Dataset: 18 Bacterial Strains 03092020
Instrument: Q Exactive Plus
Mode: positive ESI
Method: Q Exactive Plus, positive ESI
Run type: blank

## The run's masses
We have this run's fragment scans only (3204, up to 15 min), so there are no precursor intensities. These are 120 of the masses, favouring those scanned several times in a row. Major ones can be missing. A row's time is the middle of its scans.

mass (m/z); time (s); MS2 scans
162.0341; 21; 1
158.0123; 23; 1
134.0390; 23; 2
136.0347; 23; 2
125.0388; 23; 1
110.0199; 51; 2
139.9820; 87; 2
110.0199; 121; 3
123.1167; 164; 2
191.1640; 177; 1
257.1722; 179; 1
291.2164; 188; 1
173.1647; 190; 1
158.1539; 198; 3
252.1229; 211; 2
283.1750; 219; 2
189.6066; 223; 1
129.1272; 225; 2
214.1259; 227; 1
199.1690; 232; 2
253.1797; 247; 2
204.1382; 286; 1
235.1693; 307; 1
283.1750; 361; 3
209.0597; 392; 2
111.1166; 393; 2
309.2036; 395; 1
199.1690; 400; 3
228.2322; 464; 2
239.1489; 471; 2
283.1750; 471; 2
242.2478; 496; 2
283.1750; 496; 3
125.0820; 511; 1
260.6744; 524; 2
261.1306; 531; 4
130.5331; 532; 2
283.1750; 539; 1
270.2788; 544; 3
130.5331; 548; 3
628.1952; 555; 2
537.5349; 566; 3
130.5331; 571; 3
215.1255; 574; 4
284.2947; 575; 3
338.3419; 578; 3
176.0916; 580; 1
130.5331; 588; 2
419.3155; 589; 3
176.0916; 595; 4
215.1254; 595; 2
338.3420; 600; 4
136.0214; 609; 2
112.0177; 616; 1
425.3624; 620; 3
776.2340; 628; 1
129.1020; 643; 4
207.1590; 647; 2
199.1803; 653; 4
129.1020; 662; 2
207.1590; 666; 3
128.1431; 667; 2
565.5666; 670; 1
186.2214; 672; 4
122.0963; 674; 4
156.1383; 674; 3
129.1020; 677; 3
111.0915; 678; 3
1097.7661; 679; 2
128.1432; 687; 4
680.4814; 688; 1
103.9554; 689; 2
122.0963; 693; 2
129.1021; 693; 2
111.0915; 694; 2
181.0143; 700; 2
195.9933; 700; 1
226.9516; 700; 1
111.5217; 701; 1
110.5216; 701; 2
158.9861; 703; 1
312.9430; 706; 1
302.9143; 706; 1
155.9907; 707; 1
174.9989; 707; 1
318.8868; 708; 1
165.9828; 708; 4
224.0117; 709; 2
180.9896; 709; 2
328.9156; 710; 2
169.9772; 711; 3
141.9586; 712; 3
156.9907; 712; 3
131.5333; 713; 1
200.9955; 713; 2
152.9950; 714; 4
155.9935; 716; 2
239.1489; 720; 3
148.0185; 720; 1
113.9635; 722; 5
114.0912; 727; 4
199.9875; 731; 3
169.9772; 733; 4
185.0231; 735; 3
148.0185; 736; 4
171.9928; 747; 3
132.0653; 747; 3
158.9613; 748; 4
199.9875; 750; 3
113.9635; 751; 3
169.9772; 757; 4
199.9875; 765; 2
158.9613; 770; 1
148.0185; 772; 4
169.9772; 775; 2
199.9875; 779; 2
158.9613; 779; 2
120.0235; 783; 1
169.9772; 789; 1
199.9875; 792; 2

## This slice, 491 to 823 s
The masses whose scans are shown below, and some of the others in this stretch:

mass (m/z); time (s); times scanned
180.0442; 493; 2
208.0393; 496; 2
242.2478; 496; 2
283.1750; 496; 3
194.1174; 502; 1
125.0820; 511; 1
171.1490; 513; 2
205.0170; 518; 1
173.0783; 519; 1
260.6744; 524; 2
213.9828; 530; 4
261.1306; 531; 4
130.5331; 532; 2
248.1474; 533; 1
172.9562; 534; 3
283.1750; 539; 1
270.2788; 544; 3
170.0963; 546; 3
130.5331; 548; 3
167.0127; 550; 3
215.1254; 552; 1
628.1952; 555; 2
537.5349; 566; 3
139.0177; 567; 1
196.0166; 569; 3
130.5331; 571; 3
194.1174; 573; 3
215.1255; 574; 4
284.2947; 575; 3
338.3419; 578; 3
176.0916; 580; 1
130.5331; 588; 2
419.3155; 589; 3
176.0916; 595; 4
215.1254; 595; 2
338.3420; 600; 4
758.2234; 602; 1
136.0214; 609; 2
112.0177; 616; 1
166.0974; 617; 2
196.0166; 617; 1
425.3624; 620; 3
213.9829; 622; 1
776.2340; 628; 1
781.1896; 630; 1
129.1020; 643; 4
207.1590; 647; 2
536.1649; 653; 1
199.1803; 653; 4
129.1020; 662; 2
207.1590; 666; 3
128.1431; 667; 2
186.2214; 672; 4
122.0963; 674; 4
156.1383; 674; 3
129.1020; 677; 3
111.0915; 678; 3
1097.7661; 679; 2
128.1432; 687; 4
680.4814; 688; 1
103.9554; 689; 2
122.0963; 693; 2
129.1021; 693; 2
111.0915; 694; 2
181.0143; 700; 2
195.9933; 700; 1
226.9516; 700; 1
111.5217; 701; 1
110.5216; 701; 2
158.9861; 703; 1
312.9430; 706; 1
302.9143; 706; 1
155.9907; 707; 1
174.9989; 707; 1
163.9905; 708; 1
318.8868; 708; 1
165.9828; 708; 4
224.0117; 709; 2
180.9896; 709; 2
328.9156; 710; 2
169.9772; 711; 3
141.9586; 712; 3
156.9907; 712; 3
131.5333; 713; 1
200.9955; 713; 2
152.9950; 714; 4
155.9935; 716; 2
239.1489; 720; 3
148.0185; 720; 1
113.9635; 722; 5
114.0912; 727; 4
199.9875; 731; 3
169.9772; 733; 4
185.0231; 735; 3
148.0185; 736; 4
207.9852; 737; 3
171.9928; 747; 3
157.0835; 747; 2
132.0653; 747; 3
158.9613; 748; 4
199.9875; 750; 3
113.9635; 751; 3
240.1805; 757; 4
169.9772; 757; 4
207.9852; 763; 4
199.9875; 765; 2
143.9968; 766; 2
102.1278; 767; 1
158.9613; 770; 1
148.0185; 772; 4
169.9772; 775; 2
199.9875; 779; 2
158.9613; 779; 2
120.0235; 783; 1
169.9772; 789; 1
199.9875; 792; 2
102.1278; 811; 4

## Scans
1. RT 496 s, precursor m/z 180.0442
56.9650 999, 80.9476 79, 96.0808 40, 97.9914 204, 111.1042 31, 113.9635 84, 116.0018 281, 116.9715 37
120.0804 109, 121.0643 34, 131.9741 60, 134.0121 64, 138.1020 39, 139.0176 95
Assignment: Likely calcium adduct ion: CaC6H10N3O+. Estimated probability 0.77.

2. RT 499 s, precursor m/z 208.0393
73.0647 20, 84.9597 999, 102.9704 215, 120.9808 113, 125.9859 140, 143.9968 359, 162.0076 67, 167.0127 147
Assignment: Likely calcium adduct ion: CaC7H10N3O2+. Estimated probability 0.80.

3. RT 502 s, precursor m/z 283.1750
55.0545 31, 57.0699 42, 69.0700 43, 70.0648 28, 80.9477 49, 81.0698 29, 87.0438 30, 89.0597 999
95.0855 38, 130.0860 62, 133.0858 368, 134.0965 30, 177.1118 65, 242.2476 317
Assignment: [M+H]+ of C12H26O7, probably Hexaethylene glycol, OCCOCCOCCOCCOCCOCCO. Estimated probability 0.82. Likely class: Organooxygen compounds.
Chance of each structure for C12H26O7 [M+H]+: Hexaethylene glycol, OCCOCCOCCOCCOCCOCCO: 0.82; something else: 0.18
Peak formulas, by exact mass: m/z 57.0699 C4H9+; m/z 69.0700 C5H9+; m/z 89.0597 C4H9O2+; m/z 133.0858 C6H13O3+; m/z 177.1118 C8H17O4+

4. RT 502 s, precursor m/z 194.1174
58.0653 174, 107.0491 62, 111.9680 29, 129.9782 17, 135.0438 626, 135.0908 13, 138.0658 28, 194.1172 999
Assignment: [M]+ of C11H16NO2; a weak lead is (4-carboxyphenyl)methyl-trimethylazanium, C[N+](C)(C)Cc1ccc(C(=O)O)cc1 or something close to it. Estimated probability 0.52.
Chance of each structure for C11H16NO2 [M]+: (4-carboxyphenyl)methyl-trimethylazanium, C[N+](C)(C)Cc1ccc(C(=O)O)cc1: 0.35; (3-carboxyphenyl)methyl-trimethylazanium, C[N+](C)(C)Cc1cccc(C(=O)O)c1: 0.06; something else: 0.59
Peak formulas, by exact mass: m/z 58.0653 C3H8N+; m/z 107.0491 C7H7O+ (loss of C4H9NO); m/z 135.0438 C8H7O2+ (loss of C3H9N); m/z 194.1172 precursor

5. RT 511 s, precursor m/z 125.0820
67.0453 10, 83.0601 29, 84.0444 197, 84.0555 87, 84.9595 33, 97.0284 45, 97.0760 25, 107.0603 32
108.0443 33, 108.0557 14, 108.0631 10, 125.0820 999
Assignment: Low-mass fragments fit 108.0557 C5H6N3+, 97.0760 C5H9N2+, 84.0555 C3H6N3+, 84.0444 C4H6NO+, 83.0601 C4H7N2+. Formula: undetermined. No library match.

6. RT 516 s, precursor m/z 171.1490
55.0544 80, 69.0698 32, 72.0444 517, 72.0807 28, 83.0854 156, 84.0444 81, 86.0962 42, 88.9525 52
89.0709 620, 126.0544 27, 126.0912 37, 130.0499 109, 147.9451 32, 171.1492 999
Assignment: C9H19N2O+; most likely C9H18N2O as [M+H]+. No structure assigned. Estimated probability 0.89.
Peak formulas, by exact mass: m/z 55.0544 C4H7+; m/z 69.0698 C5H9+; m/z 72.0444 C3H6NO+ (loss of C6H13N); m/z 72.0807 C4H10N+ (loss of C5H9NO); m/z 83.0854 C6H11+ (loss of C3H8N2O); m/z 84.0444 C4H6NO+ (loss of C5H13N); m/z 86.0962 C5H12N+ (loss of C4H7NO); m/z 89.0709 C3H9N2O+ (loss of C6H10); m/z 126.0912 C7H12NO+ (loss of C2H7N); m/z 171.1492 precursor

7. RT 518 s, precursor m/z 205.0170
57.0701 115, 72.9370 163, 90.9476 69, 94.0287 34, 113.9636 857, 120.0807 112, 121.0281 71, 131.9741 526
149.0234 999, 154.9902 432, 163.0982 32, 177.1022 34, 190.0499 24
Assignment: Formula: undetermined. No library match.

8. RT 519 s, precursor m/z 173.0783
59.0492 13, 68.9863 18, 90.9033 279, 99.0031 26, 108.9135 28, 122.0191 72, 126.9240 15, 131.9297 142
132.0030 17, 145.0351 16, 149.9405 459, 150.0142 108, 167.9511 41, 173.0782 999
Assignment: Best ion formula, uncertain: C6H14NaO4+. This spectrum alone may not be enough to confirm it.

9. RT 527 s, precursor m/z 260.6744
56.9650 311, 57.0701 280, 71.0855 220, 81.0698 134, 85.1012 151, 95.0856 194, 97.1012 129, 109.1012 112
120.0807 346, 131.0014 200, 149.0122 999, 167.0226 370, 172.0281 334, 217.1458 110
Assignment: Low-mass fragments fit 57.0701 C4H9+. Formula: undetermined. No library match.

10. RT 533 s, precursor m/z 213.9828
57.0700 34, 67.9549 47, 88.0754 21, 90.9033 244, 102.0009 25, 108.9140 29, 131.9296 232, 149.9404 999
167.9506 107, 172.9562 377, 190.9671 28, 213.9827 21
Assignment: Likely inorganic or metal-containing ion. Estimated probability 0.80.

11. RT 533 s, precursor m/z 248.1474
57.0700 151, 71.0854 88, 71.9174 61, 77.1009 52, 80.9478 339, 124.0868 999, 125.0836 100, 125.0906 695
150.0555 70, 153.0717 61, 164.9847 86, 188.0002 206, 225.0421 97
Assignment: Low-mass fragments fit 124.0868 C6H10N3+, 71.0854 C5H11+, 57.0700 C4H9+. Formula: undetermined. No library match.

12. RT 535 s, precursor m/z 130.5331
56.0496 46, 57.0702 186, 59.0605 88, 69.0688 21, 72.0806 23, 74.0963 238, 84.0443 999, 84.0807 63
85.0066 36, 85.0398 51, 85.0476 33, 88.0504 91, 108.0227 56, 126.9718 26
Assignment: Formula: undetermined. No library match.

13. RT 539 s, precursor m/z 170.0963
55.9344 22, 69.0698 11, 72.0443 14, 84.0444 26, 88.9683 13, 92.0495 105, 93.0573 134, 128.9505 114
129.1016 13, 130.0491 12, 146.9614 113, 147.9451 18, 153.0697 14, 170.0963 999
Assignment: The ion is C12H12N+.

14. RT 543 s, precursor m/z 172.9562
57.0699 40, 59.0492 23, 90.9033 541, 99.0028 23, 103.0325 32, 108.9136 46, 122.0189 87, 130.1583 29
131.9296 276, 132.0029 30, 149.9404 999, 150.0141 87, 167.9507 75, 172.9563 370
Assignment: Likely inorganic or metal-containing ion. Estimated probability 0.80.

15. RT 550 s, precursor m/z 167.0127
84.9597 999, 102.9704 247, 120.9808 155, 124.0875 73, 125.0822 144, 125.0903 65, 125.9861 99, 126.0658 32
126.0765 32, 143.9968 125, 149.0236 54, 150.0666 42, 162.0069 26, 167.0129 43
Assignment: Likely inorganic or metal-containing ion. Estimated probability 0.80.

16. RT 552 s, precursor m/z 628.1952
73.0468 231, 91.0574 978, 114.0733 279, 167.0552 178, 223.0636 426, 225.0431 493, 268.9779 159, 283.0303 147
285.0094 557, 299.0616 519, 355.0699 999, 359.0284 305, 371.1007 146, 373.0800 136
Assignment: Likely siloxane background ion. Estimated probability 0.95.

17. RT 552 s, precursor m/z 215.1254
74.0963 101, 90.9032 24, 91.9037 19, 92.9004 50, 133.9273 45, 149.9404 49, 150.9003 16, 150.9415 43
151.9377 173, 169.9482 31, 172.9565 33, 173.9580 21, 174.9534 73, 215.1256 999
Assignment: Low-mass fragments fit 74.0963 C4H12N+. Formula: undetermined. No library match.

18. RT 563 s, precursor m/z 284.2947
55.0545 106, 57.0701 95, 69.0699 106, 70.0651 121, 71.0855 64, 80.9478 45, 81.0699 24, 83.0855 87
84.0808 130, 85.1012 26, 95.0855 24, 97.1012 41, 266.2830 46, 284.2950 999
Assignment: C18H38NO+; most likely C18H37NO as [M+H]+. No structure assigned. Estimated probability 0.89.
Chance of each structure for C18H37NO [M+H]+: N-octadecylidenehydroxylamine, CCCCCCCCCCCCCCCCCC=NO: 0.18; something else: 0.82
Peak formulas, by exact mass: m/z 55.0545 C4H7+; m/z 57.0701 C4H9+; m/z 69.0699 C5H9+; m/z 70.0651 C4H8N+; m/z 71.0855 C5H11+; m/z 81.0699 C6H9+; m/z 83.0855 C6H11+; m/z 84.0808 C5H10N+; m/z 85.1012 C6H13+; m/z 95.0855 C7H11+; m/z 97.1012 C7H13+; m/z 284.2950 precursor

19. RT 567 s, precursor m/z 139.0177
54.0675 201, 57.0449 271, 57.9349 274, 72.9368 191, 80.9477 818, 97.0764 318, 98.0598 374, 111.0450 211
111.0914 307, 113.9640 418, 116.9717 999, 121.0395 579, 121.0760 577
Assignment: Low-mass fragments fit 57.0449 C2H5N2+. Formula: undetermined. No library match.

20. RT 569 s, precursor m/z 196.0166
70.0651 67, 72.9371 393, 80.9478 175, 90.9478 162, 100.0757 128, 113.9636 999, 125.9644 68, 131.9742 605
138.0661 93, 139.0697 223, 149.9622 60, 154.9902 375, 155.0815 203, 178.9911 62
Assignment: Likely iron adduct ion: FeC6H10N3O+. Estimated probability 0.91.

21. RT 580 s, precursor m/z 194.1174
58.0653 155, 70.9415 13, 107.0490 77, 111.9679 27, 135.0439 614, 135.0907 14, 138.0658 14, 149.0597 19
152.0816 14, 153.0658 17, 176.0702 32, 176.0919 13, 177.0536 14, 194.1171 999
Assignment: [M]+ of C11H16NO2; a weak lead is (4-carboxyphenyl)methyl-trimethylazanium, C[N+](C)(C)Cc1ccc(C(=O)O)cc1 or something close to it. Estimated probability 0.52.
Chance of each structure for C11H16NO2 [M]+: (4-carboxyphenyl)methyl-trimethylazanium, C[N+](C)(C)Cc1ccc(C(=O)O)cc1: 0.35; (3-carboxyphenyl)methyl-trimethylazanium, C[N+](C)(C)Cc1cccc(C(=O)O)c1: 0.06; something else: 0.59
Peak formulas, by exact mass: m/z 58.0653 C3H8N+; m/z 107.0490 C7H7O+ (loss of C4H9NO); m/z 135.0439 C8H7O2+ (loss of C3H9N); m/z 194.1171 precursor

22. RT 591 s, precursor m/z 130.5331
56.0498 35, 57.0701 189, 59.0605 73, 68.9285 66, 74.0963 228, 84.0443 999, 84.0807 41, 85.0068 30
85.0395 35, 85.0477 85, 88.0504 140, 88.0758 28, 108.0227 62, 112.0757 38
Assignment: Formula: undetermined. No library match.

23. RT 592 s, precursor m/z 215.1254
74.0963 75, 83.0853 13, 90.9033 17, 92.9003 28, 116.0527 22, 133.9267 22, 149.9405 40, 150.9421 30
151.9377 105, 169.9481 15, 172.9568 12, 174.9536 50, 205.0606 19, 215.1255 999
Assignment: Low-mass fragments fit 74.0963 C4H12N+. Formula: undetermined. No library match.

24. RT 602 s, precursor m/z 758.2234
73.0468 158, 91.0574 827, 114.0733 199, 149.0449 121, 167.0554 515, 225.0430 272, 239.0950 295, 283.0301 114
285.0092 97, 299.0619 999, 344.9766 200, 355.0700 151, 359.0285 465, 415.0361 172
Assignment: Likely siloxane background ion. Estimated probability 0.95.

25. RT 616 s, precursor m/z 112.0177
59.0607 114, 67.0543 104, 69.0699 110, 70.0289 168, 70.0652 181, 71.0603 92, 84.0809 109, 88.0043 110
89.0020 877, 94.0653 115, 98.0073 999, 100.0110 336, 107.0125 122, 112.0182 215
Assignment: Formula: undetermined. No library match.

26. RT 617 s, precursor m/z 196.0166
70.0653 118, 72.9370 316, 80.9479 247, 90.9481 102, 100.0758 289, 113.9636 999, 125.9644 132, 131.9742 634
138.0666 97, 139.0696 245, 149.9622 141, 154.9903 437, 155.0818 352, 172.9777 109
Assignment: Likely iron adduct ion: FeC6H10N3O+. Estimated probability 0.91.

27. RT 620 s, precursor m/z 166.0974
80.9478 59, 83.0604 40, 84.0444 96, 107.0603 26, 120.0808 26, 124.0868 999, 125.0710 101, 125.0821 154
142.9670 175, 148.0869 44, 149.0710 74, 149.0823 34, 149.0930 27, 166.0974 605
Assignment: C8H12N3O+; most likely C8H11N3O as [M+H]+. No structure assigned. Estimated probability 0.86.
Chance of each structure for C8H11N3O [M+H]+: N-(2,5-dimethylpyrimidin-4-yl)acetamide, CC(=O)Nc1nc(C)ncc1C (in silico): 0.09; CC(=O)Nc1cnc(C)nc1C (in silico): 0.04; CC(=O)Nc1nc(C)cnc1C (in silico): 0.04; something else: 0.83
Peak formulas, by exact mass: m/z 84.0444 C4H6NO+ (loss of C4H6N2); m/z 124.0868 C6H10N3+ (loss of C2H2O); m/z 125.0710 C6H9N2O+ (loss of C2H3N); m/z 148.0869 C8H10N3+ (loss of H2O); m/z 149.0710 C8H9N2O+ (loss of NH3); m/z 166.0974 precursor

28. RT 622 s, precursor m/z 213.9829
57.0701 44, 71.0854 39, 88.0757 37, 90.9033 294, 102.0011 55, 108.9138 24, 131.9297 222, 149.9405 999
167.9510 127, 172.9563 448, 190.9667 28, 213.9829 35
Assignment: Likely inorganic or metal-containing ion. Estimated probability 0.80.

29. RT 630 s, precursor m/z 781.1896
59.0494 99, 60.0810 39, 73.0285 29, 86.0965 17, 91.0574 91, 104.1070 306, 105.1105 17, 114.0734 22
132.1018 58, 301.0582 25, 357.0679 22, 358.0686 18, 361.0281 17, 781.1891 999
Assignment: Low-mass fragments fit 132.1018 C6H14NO2+, 104.1070 C5H14NO+, 86.0965 C5H12N+, 73.0285 C3H5O2+, 60.0810 C3H10N+, 59.0494 C3H7O+. Formula: undetermined. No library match.

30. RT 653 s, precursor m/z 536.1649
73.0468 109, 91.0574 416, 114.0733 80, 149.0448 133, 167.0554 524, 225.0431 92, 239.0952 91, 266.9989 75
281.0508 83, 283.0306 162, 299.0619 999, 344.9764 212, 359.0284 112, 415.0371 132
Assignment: Likely siloxane background ion. Estimated probability 0.95.

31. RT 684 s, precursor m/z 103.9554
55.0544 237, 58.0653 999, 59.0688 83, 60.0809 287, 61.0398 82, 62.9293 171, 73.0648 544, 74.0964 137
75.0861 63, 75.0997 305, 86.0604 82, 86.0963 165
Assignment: Formula: undetermined. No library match.

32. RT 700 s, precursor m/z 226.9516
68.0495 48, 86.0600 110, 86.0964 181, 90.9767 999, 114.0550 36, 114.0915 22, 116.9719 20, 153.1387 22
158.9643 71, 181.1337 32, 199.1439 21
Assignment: Likely salt cluster ion. Estimated probability 0.97.

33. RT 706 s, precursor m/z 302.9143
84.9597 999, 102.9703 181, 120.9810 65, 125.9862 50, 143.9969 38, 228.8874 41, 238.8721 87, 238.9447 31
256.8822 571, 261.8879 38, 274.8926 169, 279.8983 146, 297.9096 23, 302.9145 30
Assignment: Likely inorganic or metal-containing ion. Estimated probability 0.80.

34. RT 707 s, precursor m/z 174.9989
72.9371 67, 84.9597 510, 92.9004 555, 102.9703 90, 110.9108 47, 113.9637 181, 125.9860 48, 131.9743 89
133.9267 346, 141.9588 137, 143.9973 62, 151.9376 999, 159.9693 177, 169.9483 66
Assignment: Likely inorganic or metal-containing ion. Estimated probability 0.80.

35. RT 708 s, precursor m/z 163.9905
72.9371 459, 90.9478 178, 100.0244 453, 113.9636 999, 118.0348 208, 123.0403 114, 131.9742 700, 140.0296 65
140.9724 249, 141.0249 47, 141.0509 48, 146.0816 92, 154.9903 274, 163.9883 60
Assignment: Likely iron adduct ion: FeC5H6N3+. Estimated probability 0.89.

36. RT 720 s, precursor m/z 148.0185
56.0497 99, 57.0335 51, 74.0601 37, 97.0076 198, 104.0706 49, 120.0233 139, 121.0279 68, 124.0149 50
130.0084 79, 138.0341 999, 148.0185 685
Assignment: Neutral losses: CO to 120.0233. Low-mass fragments fit 57.0335 C3H5O+, 56.0497 C3H6N+. Formula: undetermined. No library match.

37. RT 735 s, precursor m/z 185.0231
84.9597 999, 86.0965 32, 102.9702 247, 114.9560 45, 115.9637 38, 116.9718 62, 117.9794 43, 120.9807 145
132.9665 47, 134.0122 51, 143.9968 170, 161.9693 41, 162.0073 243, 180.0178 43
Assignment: Likely calcium adduct ion: CaC5H9N2O3+. Estimated probability 0.93.

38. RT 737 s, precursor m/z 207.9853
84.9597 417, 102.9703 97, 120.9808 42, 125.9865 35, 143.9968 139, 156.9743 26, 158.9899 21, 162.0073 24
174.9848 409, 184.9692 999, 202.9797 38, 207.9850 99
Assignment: Likely inorganic or metal-containing ion. Estimated probability 0.80.

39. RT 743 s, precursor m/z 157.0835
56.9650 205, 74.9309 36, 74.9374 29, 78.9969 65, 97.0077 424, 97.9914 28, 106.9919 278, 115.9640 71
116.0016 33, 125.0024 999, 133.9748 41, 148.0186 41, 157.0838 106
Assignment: Best ion formula, uncertain: C6H14NaO3+. This spectrum alone may not be enough to confirm it. Much of the strong signal is not assigned to this ion.

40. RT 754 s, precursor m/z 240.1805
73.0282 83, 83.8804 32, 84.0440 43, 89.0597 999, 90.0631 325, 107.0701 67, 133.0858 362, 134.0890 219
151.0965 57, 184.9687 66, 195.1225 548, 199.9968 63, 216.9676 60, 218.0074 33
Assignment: Best ion formula, uncertain: C10H26NO5+. This spectrum alone may not be enough to confirm it. Estimated probability 0.78.
Chance of each structure for C10H22O5 [M+NH4]+: 3,6,9,12-Tetraoxatetradecan-1-ol, CCOCCOCCOCCOCCO: 0.54; something else: 0.46
Peak formulas, by exact mass: m/z 73.0282 C3H5O2+; m/z 89.0597 C4H9O2+; m/z 107.0701 C4H11O3+; m/z 151.0965 C6H15O4+ (loss of C4H11NO); m/z 195.1225 C8H19O5+ (loss of C2H7N)

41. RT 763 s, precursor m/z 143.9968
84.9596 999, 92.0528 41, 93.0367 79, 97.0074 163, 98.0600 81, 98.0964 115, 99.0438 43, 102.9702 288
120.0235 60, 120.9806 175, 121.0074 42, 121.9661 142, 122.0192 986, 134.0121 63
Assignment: Formula: undetermined. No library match.

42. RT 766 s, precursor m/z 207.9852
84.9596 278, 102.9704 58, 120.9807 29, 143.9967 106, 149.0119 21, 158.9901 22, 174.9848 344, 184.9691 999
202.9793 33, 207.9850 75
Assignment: Likely inorganic or metal-containing ion. Estimated probability 0.80.

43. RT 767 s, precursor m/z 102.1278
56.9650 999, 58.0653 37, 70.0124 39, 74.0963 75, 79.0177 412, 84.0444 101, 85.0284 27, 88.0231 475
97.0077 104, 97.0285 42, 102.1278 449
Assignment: Best ion formula, uncertain: C6H16N+. This spectrum alone may not be enough to confirm it. Much of the strong signal is not assigned to this ion.

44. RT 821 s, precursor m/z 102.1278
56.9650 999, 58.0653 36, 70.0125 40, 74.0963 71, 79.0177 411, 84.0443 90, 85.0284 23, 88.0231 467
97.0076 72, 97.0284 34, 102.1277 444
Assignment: Best ion formula, uncertain: C6H16N+. This spectrum alone may not be enough to confirm it. Much of the strong signal is not assigned to this ion.

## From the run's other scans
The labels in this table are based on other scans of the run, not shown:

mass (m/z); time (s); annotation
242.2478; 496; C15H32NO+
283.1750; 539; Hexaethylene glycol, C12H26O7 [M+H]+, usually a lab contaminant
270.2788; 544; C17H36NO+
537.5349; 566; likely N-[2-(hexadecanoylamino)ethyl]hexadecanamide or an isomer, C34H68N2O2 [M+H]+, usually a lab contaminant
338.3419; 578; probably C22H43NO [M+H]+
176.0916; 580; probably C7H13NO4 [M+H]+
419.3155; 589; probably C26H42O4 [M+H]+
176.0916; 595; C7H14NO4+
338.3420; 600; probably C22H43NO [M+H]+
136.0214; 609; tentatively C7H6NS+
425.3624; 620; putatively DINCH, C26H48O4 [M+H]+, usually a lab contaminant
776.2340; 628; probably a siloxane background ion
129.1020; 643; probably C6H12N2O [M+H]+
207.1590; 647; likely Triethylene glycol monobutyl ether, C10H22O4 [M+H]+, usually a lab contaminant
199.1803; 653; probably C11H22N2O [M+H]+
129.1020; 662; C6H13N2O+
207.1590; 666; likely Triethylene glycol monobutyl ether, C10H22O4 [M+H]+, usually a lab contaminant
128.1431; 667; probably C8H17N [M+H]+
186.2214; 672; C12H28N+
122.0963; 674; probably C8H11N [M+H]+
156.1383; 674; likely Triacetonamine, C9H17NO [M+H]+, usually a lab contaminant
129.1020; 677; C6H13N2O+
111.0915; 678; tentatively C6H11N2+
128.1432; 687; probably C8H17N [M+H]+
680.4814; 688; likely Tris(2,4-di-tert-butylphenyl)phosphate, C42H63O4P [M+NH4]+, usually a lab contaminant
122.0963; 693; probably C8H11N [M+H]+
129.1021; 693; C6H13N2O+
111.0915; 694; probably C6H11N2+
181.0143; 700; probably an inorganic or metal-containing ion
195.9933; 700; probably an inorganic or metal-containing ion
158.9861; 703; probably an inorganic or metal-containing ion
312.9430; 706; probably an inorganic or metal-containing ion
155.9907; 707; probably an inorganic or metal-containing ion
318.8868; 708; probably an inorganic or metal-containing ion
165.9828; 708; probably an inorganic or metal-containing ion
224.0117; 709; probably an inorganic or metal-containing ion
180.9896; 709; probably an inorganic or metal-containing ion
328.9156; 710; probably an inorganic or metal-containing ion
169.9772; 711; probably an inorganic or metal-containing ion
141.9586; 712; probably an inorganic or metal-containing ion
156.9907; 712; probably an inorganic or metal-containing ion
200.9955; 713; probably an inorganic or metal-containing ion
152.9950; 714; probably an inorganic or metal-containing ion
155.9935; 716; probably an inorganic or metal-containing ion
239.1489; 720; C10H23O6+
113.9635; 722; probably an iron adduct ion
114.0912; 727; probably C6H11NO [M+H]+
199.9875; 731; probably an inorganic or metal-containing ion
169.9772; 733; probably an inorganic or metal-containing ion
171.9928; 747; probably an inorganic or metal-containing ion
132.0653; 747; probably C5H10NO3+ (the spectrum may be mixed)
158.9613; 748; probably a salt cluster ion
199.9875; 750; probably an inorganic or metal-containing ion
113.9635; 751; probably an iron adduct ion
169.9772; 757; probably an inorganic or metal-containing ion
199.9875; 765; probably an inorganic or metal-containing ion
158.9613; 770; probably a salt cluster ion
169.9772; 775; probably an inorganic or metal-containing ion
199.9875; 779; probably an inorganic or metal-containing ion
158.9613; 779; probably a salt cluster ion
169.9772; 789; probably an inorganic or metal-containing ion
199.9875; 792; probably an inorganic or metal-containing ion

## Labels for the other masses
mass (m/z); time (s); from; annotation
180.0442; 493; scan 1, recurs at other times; probably a calcium adduct ion (perhaps background, or a peak's tail)
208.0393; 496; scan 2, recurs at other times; probably a calcium adduct ion (perhaps background, or a peak's tail)
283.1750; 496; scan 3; likely Hexaethylene glycol, C12H26O7 [M+H]+, usually a lab contaminant
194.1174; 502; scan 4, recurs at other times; tentatively (4-carboxyphenyl)methyl-trimethylazanium or an isomer, C11H16NO2 [M]+, usually a lab contaminant (perhaps background, or a peak's tail)
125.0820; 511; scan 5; unlabelled
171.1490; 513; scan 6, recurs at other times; probably C9H18N2O [M+H]+ (perhaps background, or a peak's tail)
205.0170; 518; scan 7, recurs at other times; unlabelled (perhaps background, or a peak's tail)
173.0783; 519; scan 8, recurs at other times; tentatively C6H14NaO4+ (perhaps background, or a peak's tail)
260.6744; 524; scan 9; unlabelled
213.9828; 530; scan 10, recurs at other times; probably an inorganic or metal-containing ion (perhaps background, or a peak's tail)
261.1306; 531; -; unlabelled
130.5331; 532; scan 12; unlabelled
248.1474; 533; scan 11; unlabelled
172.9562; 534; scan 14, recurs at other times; probably an inorganic or metal-containing ion (perhaps background, or a peak's tail)
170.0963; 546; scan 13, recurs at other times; probably C12H12N+ (perhaps background, or a peak's tail)
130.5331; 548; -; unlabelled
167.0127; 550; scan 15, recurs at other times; probably an inorganic or metal-containing ion (perhaps background, or a peak's tail)
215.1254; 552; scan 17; unlabelled
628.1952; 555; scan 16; probably a siloxane background ion
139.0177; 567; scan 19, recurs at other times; unlabelled (perhaps background, or a peak's tail)
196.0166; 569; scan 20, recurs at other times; probably an iron adduct ion (perhaps background, or a peak's tail)
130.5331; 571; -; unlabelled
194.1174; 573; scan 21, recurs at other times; tentatively (4-carboxyphenyl)methyl-trimethylazanium or an isomer, C11H16NO2 [M]+, usually a lab contaminant (perhaps background, or a peak's tail)
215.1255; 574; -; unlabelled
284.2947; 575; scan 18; probably C18H37NO [M+H]+
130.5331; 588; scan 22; unlabelled
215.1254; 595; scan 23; unlabelled
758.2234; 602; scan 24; probably a siloxane background ion
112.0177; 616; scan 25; unlabelled
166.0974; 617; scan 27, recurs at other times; probably C8H11N3O [M+H]+ (perhaps background, or a peak's tail)
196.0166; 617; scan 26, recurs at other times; probably an iron adduct ion (perhaps background, or a peak's tail)
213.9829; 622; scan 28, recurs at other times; probably an inorganic or metal-containing ion (perhaps background, or a peak's tail)
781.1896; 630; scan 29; unlabelled
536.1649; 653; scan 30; probably a siloxane background ion
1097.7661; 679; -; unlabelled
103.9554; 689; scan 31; unlabelled
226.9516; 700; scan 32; probably a salt cluster ion
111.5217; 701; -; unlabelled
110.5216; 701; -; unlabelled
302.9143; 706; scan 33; probably an inorganic or metal-containing ion
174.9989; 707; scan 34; probably an inorganic or metal-containing ion
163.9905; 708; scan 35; probably an iron adduct ion
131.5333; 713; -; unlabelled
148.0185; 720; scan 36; unlabelled
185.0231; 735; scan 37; probably a calcium adduct ion
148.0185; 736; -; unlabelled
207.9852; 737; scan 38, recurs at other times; probably an inorganic or metal-containing ion (perhaps background, or a peak's tail)
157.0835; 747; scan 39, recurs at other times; tentatively C6H14NaO3+ (the spectrum may be mixed) (perhaps background, or a peak's tail)
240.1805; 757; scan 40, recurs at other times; tentatively C10H26NO5+ (perhaps background, or a peak's tail)
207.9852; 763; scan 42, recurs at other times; probably an inorganic or metal-containing ion (perhaps background, or a peak's tail)
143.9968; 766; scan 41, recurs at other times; unlabelled (perhaps background, or a peak's tail)
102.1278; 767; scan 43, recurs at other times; tentatively C6H16N+ (the spectrum may be mixed) (perhaps background, or a peak's tail)
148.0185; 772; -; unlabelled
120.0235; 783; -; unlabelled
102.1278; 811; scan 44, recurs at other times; tentatively C6H16N+ (the spectrum may be mixed) (perhaps background, or a peak's tail)